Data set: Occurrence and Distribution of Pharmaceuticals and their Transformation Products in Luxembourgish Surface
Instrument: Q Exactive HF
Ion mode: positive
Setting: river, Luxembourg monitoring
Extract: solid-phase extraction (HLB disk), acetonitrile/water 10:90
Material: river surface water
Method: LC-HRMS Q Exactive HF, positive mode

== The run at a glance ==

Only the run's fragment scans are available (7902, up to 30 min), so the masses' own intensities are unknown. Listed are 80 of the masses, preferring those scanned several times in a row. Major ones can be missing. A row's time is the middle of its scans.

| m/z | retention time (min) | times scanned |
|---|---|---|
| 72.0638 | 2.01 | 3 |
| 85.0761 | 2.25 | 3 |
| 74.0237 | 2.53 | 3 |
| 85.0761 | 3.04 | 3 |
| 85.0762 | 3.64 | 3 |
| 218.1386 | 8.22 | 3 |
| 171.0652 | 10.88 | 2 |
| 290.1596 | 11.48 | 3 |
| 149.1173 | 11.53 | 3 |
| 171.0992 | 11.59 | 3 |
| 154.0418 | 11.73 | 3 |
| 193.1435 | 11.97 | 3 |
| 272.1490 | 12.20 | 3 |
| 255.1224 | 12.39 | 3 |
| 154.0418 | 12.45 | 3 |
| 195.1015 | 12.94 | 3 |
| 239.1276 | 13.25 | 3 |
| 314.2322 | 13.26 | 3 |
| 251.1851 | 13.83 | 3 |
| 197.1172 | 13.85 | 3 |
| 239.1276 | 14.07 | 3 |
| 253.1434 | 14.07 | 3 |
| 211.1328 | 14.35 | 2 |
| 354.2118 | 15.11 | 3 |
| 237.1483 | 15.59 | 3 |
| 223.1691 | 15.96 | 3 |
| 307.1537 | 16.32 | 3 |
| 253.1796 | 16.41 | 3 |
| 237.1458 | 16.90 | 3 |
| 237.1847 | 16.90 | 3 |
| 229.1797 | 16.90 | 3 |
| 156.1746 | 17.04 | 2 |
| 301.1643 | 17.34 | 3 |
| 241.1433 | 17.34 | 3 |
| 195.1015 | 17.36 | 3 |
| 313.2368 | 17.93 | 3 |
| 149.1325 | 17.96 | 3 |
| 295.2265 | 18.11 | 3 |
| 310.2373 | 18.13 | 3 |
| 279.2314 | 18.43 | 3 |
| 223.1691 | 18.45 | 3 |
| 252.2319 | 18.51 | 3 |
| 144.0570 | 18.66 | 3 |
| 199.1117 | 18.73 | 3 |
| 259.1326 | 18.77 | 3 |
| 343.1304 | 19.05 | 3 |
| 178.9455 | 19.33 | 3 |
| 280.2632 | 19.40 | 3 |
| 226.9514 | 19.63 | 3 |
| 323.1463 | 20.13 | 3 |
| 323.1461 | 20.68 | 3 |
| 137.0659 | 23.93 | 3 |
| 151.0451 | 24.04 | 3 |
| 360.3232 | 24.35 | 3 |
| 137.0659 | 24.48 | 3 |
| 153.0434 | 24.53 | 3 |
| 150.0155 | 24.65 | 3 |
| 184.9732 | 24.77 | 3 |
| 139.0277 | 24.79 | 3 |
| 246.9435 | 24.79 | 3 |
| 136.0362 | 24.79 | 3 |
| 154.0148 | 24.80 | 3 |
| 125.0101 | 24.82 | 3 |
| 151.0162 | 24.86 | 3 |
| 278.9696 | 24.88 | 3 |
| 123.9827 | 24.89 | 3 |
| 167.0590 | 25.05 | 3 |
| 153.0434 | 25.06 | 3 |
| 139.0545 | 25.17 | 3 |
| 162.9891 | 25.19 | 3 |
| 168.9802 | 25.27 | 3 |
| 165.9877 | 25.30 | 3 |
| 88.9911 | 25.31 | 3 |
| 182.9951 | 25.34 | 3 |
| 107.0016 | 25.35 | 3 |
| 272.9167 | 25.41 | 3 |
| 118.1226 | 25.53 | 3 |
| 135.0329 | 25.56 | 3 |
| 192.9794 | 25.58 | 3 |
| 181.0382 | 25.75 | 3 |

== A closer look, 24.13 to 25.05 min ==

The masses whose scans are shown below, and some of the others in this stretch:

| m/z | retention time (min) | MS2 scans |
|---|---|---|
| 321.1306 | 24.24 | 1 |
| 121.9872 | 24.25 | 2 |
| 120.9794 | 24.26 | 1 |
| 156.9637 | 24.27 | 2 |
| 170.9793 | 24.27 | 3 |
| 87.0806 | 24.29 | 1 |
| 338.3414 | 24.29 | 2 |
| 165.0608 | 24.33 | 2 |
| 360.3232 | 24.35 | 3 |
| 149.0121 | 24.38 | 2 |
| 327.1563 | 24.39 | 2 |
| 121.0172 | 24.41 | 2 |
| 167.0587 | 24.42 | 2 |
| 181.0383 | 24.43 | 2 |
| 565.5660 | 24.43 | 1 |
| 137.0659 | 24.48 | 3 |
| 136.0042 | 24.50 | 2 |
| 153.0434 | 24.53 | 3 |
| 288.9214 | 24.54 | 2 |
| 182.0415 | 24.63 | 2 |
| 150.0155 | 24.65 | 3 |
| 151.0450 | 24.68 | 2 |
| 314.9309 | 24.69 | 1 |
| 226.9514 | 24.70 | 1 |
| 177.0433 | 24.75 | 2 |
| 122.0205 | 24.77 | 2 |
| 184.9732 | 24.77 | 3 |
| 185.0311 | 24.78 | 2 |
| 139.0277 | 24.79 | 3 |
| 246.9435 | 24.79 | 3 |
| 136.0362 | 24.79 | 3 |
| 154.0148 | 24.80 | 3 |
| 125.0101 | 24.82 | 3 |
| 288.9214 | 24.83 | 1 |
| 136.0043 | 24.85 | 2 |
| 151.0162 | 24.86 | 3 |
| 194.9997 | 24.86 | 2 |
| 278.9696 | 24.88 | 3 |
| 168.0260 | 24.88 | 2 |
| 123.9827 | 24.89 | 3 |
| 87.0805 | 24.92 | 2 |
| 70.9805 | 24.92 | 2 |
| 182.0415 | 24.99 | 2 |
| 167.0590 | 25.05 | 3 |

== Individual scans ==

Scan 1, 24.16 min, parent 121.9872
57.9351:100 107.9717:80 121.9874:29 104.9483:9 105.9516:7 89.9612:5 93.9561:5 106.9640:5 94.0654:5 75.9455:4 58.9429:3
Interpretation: Reads as inorganic or metal-containing ion. Estimated probability 0.80.

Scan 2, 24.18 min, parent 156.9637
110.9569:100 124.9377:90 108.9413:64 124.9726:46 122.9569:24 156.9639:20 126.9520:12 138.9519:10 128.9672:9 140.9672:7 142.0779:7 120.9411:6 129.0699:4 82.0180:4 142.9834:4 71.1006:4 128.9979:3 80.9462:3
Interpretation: Reads as inorganic or metal-containing ion. Estimated probability 0.80.

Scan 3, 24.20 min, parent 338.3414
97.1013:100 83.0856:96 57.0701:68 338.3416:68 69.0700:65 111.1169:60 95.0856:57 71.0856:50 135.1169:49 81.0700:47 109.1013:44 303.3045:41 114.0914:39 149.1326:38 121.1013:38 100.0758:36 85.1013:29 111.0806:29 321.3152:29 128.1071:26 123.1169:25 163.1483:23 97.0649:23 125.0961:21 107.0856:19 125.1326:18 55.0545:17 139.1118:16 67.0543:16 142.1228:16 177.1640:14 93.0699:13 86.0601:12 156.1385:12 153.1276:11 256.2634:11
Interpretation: C22H44NO+; most likely C22H43NO as [M+H]+. No structure assigned. Estimated probability 0.95.
Peak formulas, by exact mass:
- 55.0545: C4H7+
- 57.0701: C4H9+
- 67.0543: C5H7+
- 69.0700: C5H9+
- 71.0856: C5H11+
- 81.0700: C6H9+
- 83.0856: C6H11+
- 85.1013: C6H13+
- 86.0601: C4H8NO+
- 93.0699: C7H9+
- 95.0856: C7H11+
- 97.0649: C6H9O+
- 97.1013: C7H13+
- 100.0758: C5H10NO+
- 107.0856: C8H11+
- 109.1013: C8H13+
- 111.0806: C7H11O+
- 111.1169: C8H15+
- 114.0914: C6H12NO+
- 121.1013: C9H13+
- 123.1169: C9H15+
- 125.0961: C8H13O+
- 125.1326: C9H17+
- 128.1071: C7H14NO+
- 135.1169: C10H15+
- 139.1118: C9H15O+
- 142.1228: C8H16NO+
- 149.1326: C11H17+
- 153.1276: C10H17O+
- 156.1385: C9H18NO+
- 163.1483: C12H19+
- 177.1640: C13H21+
- 256.2634: C16H34NO+ (C6H10 lost)
- 303.3045: C22H39+ (H2O + NH3 lost)
- 321.3152: C22H41O+ (NH3 lost)
- 338.3416: precursor

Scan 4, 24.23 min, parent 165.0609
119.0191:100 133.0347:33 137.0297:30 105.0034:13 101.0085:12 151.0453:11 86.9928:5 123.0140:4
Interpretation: Probably not a sample metabolite as such: magnesium adduct ion, MgC4H13O5+. Estimated probability 0.94.

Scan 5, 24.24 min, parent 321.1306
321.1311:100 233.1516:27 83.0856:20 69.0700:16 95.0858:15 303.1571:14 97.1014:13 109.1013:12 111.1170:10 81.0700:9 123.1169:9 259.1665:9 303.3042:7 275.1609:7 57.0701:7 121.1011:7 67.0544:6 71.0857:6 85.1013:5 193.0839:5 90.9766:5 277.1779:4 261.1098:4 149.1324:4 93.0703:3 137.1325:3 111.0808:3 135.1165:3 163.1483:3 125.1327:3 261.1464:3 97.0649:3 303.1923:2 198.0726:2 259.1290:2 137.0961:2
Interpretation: Best ion formula, uncertain: C15H22NaO6+. The call may need more than this one scan. Estimated probability 0.72.
Peak formulas, by exact mass:
- 57.0701: C4H9+
- 67.0544: C5H7+
- 69.0700: C5H9+
- 71.0857: C5H11+
- 81.0700: C6H9+
- 83.0856: C6H11+
- 85.1013: C6H13+
- 93.0703: C7H9+
- 95.0858: C7H11+
- 97.0649: C6H9O+
- 97.1014: C7H13+
- 109.1013: C8H13+
- 111.0808: C7H11O+
- 111.1170: C8H15+
- 121.1011: C9H13+
- 123.1169: C9H15+
- 125.1327: C9H17+
- 135.1165: C10H15+
- 137.0961: C9H13O+
- 137.1325: C10H17+
- 149.1324: C11H17+
- 163.1483: C12H19+
- 193.0839: C9H14NaO3+
- 233.1516: C13H22NaO2+ (C2O4 lost)
- 261.1098: C13H18NaO4+ (C2H4O2 lost)
- 321.1311: precursor

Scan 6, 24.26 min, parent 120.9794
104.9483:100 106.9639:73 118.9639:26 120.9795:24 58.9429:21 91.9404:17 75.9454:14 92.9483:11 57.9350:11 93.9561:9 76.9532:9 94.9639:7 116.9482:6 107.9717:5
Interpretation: Reads as inorganic or metal-containing ion. Estimated probability 0.80.

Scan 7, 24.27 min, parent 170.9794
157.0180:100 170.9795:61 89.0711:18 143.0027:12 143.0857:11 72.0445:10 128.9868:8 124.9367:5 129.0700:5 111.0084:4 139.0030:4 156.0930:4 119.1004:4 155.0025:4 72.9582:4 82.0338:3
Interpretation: Unassigned.

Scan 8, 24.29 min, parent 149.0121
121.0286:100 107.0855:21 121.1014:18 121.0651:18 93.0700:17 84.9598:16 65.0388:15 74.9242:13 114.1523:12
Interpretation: Reads as inorganic or metal-containing ion. A better scan would help confirm this. Estimated probability 0.78.

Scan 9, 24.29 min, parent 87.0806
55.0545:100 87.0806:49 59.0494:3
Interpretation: C5H11O+; most likely C5H10O as [M+H]+. No structure assigned. Estimated probability 1.00.
Peak formulas, by exact mass:
- 55.0545: C4H7+ (CH4O lost)
- 87.0806: precursor
Candidates for C5H10O [M+H]+, with the chance of each:
- Pentanal, CCCCC=O: 0.06
- 2-Pentanone, CCCC(C)=O: 0.05
- Isovaleraldehyde, CC(C)CC=O: 0.05
- other: 0.84

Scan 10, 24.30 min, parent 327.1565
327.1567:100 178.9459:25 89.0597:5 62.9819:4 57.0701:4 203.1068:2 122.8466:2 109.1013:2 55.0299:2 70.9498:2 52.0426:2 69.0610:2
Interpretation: Best ion formula, uncertain: C18H24NaO4+. A better scan would help confirm this.

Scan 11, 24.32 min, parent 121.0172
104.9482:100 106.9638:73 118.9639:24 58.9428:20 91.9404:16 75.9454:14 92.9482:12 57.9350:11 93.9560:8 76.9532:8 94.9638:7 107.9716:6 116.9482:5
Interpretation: Reads as inorganic or metal-containing ion. Estimated probability 0.80.

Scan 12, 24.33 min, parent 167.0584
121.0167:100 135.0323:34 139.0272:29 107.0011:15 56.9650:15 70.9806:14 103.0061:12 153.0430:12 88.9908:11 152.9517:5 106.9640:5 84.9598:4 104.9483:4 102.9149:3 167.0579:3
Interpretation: Probably not a sample metabolite as such: magnesium adduct ion, MgC4H15O3S+. Estimated probability 0.55.

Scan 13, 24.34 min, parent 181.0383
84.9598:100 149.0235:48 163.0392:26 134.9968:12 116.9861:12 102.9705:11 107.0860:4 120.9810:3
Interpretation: Probably not a sample metabolite as such: calcium adduct ion, CaC4H13O5+. Estimated probability 0.87.

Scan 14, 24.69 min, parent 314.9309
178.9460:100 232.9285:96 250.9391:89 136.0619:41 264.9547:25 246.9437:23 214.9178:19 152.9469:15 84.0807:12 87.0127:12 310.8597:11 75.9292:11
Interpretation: Reads as inorganic or metal-containing ion. Estimated probability 0.65.

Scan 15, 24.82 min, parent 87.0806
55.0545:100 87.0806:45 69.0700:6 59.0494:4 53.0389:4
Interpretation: C5H11O+; most likely C5H10O as [M+H]+. No structure assigned. Estimated probability 1.00. Likely class: Organooxygen compounds.
Peak formulas, by exact mass:
- 55.0545: C4H7+ (CH4O lost)
- 59.0494: C3H7O+ (C2H4 lost)
- 69.0700: C5H9+ (H2O lost)
- 87.0806: precursor
Candidates for C5H10O [M+H]+, with the chance of each:
- Pentanal, CCCCC=O: 0.06
- 2-Pentanone, CCCC(C)=O: 0.05
- Isovaleraldehyde, CC(C)CC=O: 0.05
- other: 0.84

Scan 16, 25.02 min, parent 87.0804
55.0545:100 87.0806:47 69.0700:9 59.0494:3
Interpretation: C5H11O+; most likely C5H10O as [M+H]+. No structure assigned. Estimated probability 1.00. Likely class: Organooxygen compounds.
Peak formulas, by exact mass:
- 55.0545: C4H7+ (CH4O lost)
- 69.0700: C5H9+ (H2O lost)
- 87.0806: precursor
Candidates for C5H10O [M+H]+, with the chance of each:
- Pentanal, CCCCC=O: 0.06
- 2-Pentanone, CCCC(C)=O: 0.05
- Isovaleraldehyde, CC(C)CC=O: 0.05
- other: 0.84

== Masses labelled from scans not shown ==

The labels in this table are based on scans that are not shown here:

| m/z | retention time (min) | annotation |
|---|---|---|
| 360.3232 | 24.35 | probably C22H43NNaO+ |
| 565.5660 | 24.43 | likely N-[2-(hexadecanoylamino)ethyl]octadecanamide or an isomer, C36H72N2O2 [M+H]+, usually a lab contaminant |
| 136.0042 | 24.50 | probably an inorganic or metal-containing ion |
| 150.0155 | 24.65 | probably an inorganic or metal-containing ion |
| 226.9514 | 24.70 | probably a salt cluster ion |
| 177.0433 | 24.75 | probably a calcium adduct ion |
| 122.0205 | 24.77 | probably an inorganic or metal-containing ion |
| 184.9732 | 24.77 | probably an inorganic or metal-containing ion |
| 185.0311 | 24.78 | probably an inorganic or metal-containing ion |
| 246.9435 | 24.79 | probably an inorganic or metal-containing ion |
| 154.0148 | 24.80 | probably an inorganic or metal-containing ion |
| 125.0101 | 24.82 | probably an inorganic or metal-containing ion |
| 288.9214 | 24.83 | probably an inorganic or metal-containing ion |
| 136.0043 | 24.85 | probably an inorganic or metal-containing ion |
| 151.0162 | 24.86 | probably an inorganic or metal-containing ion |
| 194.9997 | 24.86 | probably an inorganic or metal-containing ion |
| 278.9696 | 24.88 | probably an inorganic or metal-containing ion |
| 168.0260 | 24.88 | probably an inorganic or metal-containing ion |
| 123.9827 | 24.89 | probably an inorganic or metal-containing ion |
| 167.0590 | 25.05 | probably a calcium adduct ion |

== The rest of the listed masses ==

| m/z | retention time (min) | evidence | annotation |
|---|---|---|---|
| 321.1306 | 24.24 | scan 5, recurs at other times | tentatively C15H22NaO6+ (perhaps background, or a peak's tail) |
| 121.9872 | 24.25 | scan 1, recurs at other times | probably an inorganic or metal-containing ion (perhaps background, or a peak's tail) |
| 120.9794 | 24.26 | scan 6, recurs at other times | probably an inorganic or metal-containing ion (perhaps background, or a peak's tail) |
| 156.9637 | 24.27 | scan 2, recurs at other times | probably an inorganic or metal-containing ion (perhaps background, or a peak's tail) |
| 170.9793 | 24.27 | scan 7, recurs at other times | unknown (perhaps background, or a peak's tail) |
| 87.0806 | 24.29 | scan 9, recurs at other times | probably C5H10O [M+H]+ (perhaps background, or a peak's tail) |
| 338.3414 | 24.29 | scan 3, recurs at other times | probably C22H43NO [M+H]+ (perhaps background, or a peak's tail) |
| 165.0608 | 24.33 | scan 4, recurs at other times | probably a magnesium adduct ion (perhaps background, or a peak's tail) |
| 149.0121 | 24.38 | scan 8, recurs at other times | probably an inorganic or metal-containing ion (perhaps background, or a peak's tail) |
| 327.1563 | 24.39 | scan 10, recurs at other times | tentatively C18H24NaO4+ (perhaps background, or a peak's tail) |
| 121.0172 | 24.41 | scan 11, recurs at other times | probably an inorganic or metal-containing ion (perhaps background, or a peak's tail) |
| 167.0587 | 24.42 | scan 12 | probably a magnesium adduct ion |
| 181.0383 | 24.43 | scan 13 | probably a calcium adduct ion |
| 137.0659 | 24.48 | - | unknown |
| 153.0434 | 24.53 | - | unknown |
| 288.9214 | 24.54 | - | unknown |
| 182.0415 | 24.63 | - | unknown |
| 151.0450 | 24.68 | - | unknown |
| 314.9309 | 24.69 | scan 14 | probably an inorganic or metal-containing ion |
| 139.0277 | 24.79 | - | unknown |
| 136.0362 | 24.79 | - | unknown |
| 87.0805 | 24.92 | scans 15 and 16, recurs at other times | probably C5H10O [M+H]+ (perhaps background, or a peak's tail) |
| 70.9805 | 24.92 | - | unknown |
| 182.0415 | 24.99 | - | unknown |